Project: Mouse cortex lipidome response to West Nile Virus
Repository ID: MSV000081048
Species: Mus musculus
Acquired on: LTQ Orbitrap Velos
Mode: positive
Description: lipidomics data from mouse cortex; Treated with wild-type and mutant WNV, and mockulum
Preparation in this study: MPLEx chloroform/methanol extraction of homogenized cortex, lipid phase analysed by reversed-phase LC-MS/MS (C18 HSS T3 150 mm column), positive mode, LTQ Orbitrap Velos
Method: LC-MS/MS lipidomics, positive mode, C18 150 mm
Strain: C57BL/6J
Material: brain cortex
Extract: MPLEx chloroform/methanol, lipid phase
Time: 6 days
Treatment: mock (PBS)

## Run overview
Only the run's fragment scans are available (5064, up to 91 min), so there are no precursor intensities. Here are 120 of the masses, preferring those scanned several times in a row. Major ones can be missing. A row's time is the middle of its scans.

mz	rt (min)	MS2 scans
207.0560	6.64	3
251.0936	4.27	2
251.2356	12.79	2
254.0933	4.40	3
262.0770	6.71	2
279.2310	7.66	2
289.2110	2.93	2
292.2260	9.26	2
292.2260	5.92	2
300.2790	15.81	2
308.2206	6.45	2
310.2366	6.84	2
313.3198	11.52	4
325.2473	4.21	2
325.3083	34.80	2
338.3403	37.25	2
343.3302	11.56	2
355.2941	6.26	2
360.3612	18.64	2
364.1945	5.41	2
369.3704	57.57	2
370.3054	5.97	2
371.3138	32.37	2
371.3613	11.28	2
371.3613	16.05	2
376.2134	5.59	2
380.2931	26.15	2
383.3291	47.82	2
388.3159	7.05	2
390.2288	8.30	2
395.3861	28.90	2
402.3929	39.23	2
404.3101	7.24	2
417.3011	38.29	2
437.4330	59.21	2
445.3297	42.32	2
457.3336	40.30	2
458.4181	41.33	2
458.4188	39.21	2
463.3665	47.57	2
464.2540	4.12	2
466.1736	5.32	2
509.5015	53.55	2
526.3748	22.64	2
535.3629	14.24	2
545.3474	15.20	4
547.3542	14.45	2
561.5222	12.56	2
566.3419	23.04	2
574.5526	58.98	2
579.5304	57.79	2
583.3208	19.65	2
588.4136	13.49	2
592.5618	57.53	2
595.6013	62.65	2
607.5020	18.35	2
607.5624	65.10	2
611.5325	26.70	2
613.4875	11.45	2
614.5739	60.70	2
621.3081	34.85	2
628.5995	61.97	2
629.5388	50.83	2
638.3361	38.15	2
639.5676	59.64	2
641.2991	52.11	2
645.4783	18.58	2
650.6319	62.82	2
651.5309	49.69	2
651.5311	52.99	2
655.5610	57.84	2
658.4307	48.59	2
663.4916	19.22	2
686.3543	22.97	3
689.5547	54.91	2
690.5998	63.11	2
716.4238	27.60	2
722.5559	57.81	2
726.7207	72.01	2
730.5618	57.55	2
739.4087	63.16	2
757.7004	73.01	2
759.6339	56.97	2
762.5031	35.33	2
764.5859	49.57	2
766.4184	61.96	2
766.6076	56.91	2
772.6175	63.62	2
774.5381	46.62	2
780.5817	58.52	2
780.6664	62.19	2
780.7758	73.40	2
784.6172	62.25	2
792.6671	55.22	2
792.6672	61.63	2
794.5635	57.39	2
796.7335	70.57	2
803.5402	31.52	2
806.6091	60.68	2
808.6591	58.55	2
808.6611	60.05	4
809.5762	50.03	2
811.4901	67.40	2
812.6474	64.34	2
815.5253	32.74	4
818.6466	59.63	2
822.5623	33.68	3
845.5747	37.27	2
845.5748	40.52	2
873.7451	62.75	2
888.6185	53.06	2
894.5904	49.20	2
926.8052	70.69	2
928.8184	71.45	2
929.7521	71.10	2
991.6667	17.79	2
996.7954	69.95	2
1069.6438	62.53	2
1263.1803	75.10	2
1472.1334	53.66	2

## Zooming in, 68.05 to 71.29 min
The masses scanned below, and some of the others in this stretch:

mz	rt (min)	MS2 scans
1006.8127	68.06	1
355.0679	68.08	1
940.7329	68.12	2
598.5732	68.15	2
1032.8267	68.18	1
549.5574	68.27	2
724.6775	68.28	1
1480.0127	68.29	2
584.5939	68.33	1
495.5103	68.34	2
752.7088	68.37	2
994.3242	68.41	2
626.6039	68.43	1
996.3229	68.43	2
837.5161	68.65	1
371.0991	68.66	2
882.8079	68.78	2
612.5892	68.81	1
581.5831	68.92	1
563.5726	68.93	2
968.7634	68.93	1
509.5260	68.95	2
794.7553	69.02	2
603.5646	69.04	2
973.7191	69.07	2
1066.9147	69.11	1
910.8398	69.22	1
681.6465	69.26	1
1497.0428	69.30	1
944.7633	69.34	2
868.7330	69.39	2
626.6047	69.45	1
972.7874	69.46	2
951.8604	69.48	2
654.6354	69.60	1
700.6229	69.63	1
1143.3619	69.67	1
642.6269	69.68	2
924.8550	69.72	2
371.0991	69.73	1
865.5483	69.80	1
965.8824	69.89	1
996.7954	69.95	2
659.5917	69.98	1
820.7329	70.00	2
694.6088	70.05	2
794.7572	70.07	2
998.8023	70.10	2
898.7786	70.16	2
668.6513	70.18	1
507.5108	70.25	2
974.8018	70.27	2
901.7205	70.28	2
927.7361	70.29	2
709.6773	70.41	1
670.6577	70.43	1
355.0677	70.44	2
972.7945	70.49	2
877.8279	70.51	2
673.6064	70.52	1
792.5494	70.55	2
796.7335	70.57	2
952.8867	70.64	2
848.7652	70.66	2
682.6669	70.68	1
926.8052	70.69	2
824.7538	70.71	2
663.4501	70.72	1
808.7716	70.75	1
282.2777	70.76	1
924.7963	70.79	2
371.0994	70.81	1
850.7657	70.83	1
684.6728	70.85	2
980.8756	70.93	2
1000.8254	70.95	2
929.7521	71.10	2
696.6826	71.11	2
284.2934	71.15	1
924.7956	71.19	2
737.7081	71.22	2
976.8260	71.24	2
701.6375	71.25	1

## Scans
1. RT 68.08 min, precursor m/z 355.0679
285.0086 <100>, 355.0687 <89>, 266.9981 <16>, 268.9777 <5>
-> Likely siloxane background ion. Estimated probability 0.95.

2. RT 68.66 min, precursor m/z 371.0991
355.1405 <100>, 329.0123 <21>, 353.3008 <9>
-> Likely siloxane background ion. A better scan would help confirm this. Estimated probability 0.93.

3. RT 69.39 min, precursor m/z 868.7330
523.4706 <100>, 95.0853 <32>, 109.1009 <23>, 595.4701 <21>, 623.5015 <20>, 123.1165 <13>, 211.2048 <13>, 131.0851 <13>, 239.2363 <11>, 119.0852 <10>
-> [M+NH4]+ of TG 52:6, C55H94O6 (rule-based lipid annotation). Only the total of carbons and double bonds is known.
Fragment ions: 95.0853 C7H11+ | 109.1009 C8H13+ | 119.0852 C9H11+ | 123.1165 C9H15+ | 131.0851 C10H11+ | 211.2048 C14H27O+ | 239.2363 C16H31O+ | 523.4706 C33H63O4+ | 595.4701 C39H63O4+ | 623.5015 C41H67O4+

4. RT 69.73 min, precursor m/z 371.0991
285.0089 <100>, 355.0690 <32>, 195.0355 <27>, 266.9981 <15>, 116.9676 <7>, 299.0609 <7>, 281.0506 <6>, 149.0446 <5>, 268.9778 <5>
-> Likely siloxane background ion. Estimated probability 0.95.

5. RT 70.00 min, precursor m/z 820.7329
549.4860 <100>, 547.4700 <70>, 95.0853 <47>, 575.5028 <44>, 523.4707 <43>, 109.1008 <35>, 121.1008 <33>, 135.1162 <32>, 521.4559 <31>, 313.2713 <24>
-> Lipid: TG 48:2 (C51H94O6, [M+NH4]+).
Fragment ions: 95.0853 C7H11+ | 109.1008 C8H13+ | 121.1008 C9H13+ | 135.1162 C10H15+ | 521.4559 C33H61O4+ | 523.4707 C33H63O4+ | 547.4700 C35H63O4+ | 549.4860 C35H65O4+ | 575.5028 C37H67O4+

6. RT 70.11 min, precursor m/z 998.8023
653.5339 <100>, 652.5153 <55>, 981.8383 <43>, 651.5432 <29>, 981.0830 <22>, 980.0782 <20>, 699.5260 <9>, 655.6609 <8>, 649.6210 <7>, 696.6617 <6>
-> Ion formula probably C65H106NO6+. What was isolated is the M+2 isotope of that ion.

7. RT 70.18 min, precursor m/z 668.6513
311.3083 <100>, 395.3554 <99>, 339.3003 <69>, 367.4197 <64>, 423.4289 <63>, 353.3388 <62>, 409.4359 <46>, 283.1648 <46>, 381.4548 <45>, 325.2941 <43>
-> Ion formula probably C42H86NO4+. Some main peaks are unassigned, so the spectrum may be mixed.

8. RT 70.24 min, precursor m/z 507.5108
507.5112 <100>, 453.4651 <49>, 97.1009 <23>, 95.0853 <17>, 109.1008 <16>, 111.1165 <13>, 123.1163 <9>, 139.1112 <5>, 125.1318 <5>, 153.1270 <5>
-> Ion formula probably C34H67O2+. Estimated probability 0.52.
Fragment ions: 95.0853 C7H11+ | 97.1009 C7H13+ | 109.1008 C8H13+ | 111.1165 C8H15+ | 123.1163 C9H15+ | 125.1318 C9H17+ | 139.1112 C9H15O+ | 153.1270 C10H17O+ | 453.4651 C30H61O2+ (loss of C4H6) | 507.5112 C34H67O2+ precursor

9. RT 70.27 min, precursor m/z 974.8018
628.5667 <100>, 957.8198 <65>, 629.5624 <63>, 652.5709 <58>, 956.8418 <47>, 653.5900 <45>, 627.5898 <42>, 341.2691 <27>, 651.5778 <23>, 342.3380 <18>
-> Ion formula probably C63H106NO6+. What was isolated is the M+2 isotope of that ion. Estimated probability 0.65.

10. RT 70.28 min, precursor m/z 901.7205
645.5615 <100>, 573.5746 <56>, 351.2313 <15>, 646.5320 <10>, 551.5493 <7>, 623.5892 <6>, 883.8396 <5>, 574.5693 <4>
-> Ion formula probably C57H98NaO6+.
Fragment ions: 351.2313 C24H31O2+ | 645.5615 C45H73O2+

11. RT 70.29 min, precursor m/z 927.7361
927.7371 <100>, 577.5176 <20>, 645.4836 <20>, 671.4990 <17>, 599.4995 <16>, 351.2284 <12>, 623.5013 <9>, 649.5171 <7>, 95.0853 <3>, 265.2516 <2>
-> Ion formula probably C59H100NaO6+.
Fragment ions: 95.0853 C7H11+ | 265.2516 C18H33O+ | 351.2284 C22H32NaO2+ | 671.4990 C43H68NaO4+ | 927.7371 C59H100NaO6+ precursor

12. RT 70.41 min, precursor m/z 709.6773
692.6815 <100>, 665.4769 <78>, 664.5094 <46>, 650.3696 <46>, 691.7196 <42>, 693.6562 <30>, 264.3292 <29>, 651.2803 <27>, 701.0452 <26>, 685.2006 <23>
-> Ion formula probably C44H89N2O4+. This ion alone may not settle the call.

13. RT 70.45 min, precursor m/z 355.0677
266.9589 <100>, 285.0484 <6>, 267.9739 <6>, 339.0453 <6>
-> Likely siloxane background ion. A better scan would help confirm this. Estimated probability 0.93.

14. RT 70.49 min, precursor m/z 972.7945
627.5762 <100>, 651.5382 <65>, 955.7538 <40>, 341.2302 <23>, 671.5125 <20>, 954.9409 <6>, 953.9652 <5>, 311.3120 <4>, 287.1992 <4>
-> Ion formula probably C63H106NO6+. A better scan would help confirm this. Estimated probability 0.83.
Fragment ions: 287.1992 C19H27O2+ | 341.2302 C19H33O5+ | 651.5382 C46H69NO+• | 671.5125 C41H69NO6+•

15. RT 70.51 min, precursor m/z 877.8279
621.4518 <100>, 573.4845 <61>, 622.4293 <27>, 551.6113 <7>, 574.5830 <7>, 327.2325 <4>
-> Ion formula probably C55H109N2O5+. This ion alone may not settle the call.

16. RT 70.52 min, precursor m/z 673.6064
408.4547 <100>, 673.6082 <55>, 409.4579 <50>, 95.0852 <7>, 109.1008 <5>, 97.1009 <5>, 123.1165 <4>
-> Ion formula probably C42H82NaO4+. This ion alone may not settle the call.

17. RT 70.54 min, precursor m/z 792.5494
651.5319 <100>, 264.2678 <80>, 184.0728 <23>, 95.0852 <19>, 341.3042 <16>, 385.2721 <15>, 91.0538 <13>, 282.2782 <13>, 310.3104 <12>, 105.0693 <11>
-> Composition C45H79NO8P+; not identified further. Estimated probability 1.00. Class: Glycerophospholipids.
Fragment ions: 91.0538 C7H7+ | 95.0852 C7H11+ | 105.0693 C8H9+ | 184.0728 C5H15NO4P+ | 264.2678 C18H34N+ | 282.2782 C18H36NO+ | 310.3104 C20H40NO+ | 341.3042 C21H41O3+

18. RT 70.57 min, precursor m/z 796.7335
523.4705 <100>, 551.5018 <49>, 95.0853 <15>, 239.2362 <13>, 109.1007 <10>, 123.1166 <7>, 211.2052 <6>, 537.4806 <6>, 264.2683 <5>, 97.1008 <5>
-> Lipid: TG 46:0 (C49H94O6, [M+NH4]+).
Fragment ions: 95.0853 C7H11+ | 97.1008 C7H13+ | 109.1007 C8H13+ | 123.1166 C9H15+ | 211.2052 C14H27O+ | 239.2362 C16H31O+ | 264.2683 C18H34N+ | 523.4705 C33H63O4+ | 551.5018 C35H67O4+

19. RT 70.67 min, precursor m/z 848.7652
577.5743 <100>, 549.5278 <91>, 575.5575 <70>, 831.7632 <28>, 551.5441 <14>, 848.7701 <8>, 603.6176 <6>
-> Composition C53H102NO6+; not identified further. A better scan would help confirm this.

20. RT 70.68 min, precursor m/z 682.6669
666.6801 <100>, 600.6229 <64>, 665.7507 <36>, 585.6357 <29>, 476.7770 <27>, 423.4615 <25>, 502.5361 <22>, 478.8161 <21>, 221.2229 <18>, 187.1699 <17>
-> Composition C43H88NO4+; not identified further. A better scan would help confirm this.

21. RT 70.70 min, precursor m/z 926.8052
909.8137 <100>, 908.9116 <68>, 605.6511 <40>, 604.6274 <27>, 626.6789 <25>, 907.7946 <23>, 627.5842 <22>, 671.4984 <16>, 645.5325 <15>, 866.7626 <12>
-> Ion formula probably C59H106NO6+. What was isolated is the M+2 isotope of that ion.

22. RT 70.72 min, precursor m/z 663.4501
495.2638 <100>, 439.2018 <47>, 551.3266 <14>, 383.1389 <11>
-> Ranked ion formulas (unconfirmed): C42H64O4P+ 0.66. Top candidate: [M+H]+ of C42H63O4P. If C42H64O4P+: assigned product ions: 551.3266 C34H48O4P+, 495.2638 C30H40O4P+, 439.2018 C26H32O4P+, 383.1389 C22H24O4P+. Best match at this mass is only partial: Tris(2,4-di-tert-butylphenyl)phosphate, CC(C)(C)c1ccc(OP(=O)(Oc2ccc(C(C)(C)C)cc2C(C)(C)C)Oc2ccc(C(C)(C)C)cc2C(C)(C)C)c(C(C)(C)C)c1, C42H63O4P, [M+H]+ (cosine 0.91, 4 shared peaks).

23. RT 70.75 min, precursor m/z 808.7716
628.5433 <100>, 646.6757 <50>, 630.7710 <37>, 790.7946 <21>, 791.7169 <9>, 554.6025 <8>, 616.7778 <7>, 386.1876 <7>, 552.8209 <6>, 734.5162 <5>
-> Ion formula probably C51H102NO5+.

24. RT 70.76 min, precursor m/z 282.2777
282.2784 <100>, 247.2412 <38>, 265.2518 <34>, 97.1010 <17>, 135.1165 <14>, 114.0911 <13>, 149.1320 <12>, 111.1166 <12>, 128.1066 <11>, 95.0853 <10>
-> A weak lead: FA 18:1 amide, C18H35NO, [M+H]+. Estimated probability 0.53.
Fragment ions: 95.0853 C7H11+ (loss of C11H25NO) | 97.1010 C7H13+ (loss of C11H23NO) | 111.1166 C8H15+ (loss of C10H21NO) | 114.0911 C6H12NO+ (loss of C12H24) | 128.1066 C7H14NO+ (loss of C11H22) | 135.1165 C10H15+ | 149.1320 C11H17+ | 247.2412 C18H31+ (loss of H2O + NH3) | 265.2518 C18H33O+ (loss of NH3) | 282.2784 C18H36NO+ precursor

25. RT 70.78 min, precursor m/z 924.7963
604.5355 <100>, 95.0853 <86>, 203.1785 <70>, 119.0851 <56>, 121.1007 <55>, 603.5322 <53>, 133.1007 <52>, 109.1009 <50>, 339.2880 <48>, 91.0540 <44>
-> [M+NH4]+ of TG 56:6, C59H102O6 (rule-based lipid annotation). Sum composition; the individual chains are not resolved.
Fragment ions: 91.0540 C7H7+ | 95.0853 C7H11+ | 109.1009 C8H13+ | 119.0851 C9H11+ | 121.1007 C9H13+ | 133.1007 C10H13+ | 203.1785 C15H23+ | 339.2880 C21H39O3+ | 603.5322 C39H71O4+

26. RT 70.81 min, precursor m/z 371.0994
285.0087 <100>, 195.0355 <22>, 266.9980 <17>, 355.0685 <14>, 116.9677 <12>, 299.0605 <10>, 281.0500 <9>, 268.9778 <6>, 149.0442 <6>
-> Likely siloxane background ion. Estimated probability 0.95.

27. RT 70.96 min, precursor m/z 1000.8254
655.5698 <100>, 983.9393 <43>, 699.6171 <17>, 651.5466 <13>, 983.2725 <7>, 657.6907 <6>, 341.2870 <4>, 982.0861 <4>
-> Ion formula probably C65H110NO6+. Estimated probability 0.86. Class: Glycerolipids.
Fragment ions: 651.5466 C47H71O+ | 657.6907 C46H89O+ | 699.6171 C45H81NO4+•

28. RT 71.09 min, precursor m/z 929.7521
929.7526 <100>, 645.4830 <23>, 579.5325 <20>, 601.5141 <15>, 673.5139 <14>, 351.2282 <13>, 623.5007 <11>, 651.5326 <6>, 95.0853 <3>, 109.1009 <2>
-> Ion formula probably C59H102NaO6+.
Fragment ions: 95.0853 C7H11+ | 109.1009 C8H13+ | 351.2282 C22H32NaO2+ | 601.5141 C37H70NaO4+ | 645.4830 C41H66NaO4+ | 673.5139 C43H70NaO4+ | 929.7526 C59H102NaO6+ precursor

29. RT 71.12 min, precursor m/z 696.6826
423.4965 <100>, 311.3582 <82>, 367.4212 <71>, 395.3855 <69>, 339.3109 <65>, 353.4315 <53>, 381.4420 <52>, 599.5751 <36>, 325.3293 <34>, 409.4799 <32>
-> Ion formula probably C44H90NO4+.

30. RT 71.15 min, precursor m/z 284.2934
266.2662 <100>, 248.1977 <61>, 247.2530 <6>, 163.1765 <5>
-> Ion formula probably C18H38NO+. Some main peaks are unassigned, so the spectrum may be mixed.

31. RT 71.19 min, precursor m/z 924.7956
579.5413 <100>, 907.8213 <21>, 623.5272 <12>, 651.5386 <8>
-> Composition C59H106NO6+; not identified further. A better scan would help confirm this.

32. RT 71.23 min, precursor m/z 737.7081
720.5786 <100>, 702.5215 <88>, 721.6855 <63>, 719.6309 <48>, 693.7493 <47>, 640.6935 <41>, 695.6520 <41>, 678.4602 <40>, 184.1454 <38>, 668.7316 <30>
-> Ion formula probably C46H93N2O4+. This ion alone may not settle the call.

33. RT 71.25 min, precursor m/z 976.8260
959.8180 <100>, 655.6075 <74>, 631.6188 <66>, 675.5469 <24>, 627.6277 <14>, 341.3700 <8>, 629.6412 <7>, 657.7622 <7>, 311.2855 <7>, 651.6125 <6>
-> Ion formula probably C63H110NO6+. Estimated probability 0.83.
Fragment ions: 627.6277 C40H83O4+ | 631.6188 C46H79+

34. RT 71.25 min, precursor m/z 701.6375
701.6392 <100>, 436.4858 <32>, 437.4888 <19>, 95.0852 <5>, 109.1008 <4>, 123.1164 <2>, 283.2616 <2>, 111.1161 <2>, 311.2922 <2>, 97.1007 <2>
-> Ion formula probably C44H86NaO4+. This ion alone may not settle the call.

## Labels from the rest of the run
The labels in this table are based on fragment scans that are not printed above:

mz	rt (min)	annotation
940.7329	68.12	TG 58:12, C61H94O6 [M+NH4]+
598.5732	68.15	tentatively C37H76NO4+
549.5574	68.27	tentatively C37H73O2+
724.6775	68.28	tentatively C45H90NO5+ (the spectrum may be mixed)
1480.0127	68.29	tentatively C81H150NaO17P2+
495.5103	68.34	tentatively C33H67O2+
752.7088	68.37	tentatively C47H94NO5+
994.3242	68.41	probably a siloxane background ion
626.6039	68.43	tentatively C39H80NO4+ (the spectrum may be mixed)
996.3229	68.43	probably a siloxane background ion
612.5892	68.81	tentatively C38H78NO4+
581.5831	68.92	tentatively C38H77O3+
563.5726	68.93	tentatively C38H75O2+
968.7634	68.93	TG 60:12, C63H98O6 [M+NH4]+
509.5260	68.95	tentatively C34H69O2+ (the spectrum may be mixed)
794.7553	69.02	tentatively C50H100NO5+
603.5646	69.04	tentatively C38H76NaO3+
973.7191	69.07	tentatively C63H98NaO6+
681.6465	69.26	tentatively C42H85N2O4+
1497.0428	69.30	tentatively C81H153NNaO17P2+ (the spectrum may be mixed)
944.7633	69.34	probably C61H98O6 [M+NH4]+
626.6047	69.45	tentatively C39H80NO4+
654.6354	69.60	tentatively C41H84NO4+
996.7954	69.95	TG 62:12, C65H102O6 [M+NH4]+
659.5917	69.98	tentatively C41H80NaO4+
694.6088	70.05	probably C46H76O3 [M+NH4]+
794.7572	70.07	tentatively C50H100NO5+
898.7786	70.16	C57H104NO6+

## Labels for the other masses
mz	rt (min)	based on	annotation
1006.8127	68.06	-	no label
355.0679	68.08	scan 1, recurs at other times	probably a siloxane background ion (perhaps background, or a peak's tail)
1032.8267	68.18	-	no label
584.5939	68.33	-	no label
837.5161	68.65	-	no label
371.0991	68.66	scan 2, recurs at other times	probably a siloxane background ion (perhaps background, or a peak's tail)
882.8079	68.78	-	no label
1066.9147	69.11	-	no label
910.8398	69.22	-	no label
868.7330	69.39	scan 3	TG 52:6, C55H94O6 [M+NH4]+
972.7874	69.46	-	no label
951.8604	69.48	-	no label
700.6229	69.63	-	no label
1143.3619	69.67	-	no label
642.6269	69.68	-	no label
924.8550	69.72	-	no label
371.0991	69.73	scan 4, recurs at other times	probably a siloxane background ion (perhaps background, or a peak's tail)
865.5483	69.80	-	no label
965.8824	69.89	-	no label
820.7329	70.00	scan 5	TG 48:2, C51H94O6 [M+NH4]+
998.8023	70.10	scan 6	perhaps an isotope peak of C65H106NO6+
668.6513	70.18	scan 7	tentatively C42H86NO4+ (the spectrum may be mixed)
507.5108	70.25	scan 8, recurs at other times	tentatively C34H67O2+ (perhaps background, or a peak's tail)
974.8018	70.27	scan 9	perhaps an isotope peak of C63H106NO6+
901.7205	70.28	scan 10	tentatively C57H98NaO6+
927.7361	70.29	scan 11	tentatively C59H100NaO6+
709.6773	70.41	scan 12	tentatively C44H89N2O4+
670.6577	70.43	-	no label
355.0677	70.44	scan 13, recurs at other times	probably a siloxane background ion (perhaps background, or a peak's tail)
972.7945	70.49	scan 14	tentatively C63H106NO6+
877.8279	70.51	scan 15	tentatively C55H109N2O5+
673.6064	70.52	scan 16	tentatively C42H82NaO4+
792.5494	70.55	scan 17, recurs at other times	C45H79NO8P+ (perhaps background, or a peak's tail)
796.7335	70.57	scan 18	TG 46:0, C49H94O6 [M+NH4]+
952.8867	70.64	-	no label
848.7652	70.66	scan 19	probably C53H102NO6+
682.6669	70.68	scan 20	probably C43H88NO4+
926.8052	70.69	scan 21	perhaps an isotope peak of C59H106NO6+
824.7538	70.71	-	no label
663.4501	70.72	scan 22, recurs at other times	no label (perhaps background, or a peak's tail)
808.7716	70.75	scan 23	tentatively C51H102NO5+
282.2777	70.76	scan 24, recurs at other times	tentatively FA 18:1 amide, C18H35NO [M+H]+, usually a lab contaminant (perhaps background, or a peak's tail)
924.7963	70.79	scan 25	TG 56:6, C59H102O6 [M+NH4]+
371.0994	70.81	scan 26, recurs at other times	probably a siloxane background ion (perhaps background, or a peak's tail)
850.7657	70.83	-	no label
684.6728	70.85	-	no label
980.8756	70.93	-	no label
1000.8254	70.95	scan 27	tentatively C65H110NO6+
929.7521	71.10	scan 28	tentatively C59H102NaO6+
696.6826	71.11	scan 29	tentatively C44H90NO4+
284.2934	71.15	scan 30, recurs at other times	tentatively C18H38NO+ (the spectrum may be mixed) (perhaps background, or a peak's tail)
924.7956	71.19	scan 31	probably C59H106NO6+
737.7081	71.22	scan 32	tentatively C46H93N2O4+
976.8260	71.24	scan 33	tentatively C63H110NO6+
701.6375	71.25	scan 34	tentatively C44H86NaO4+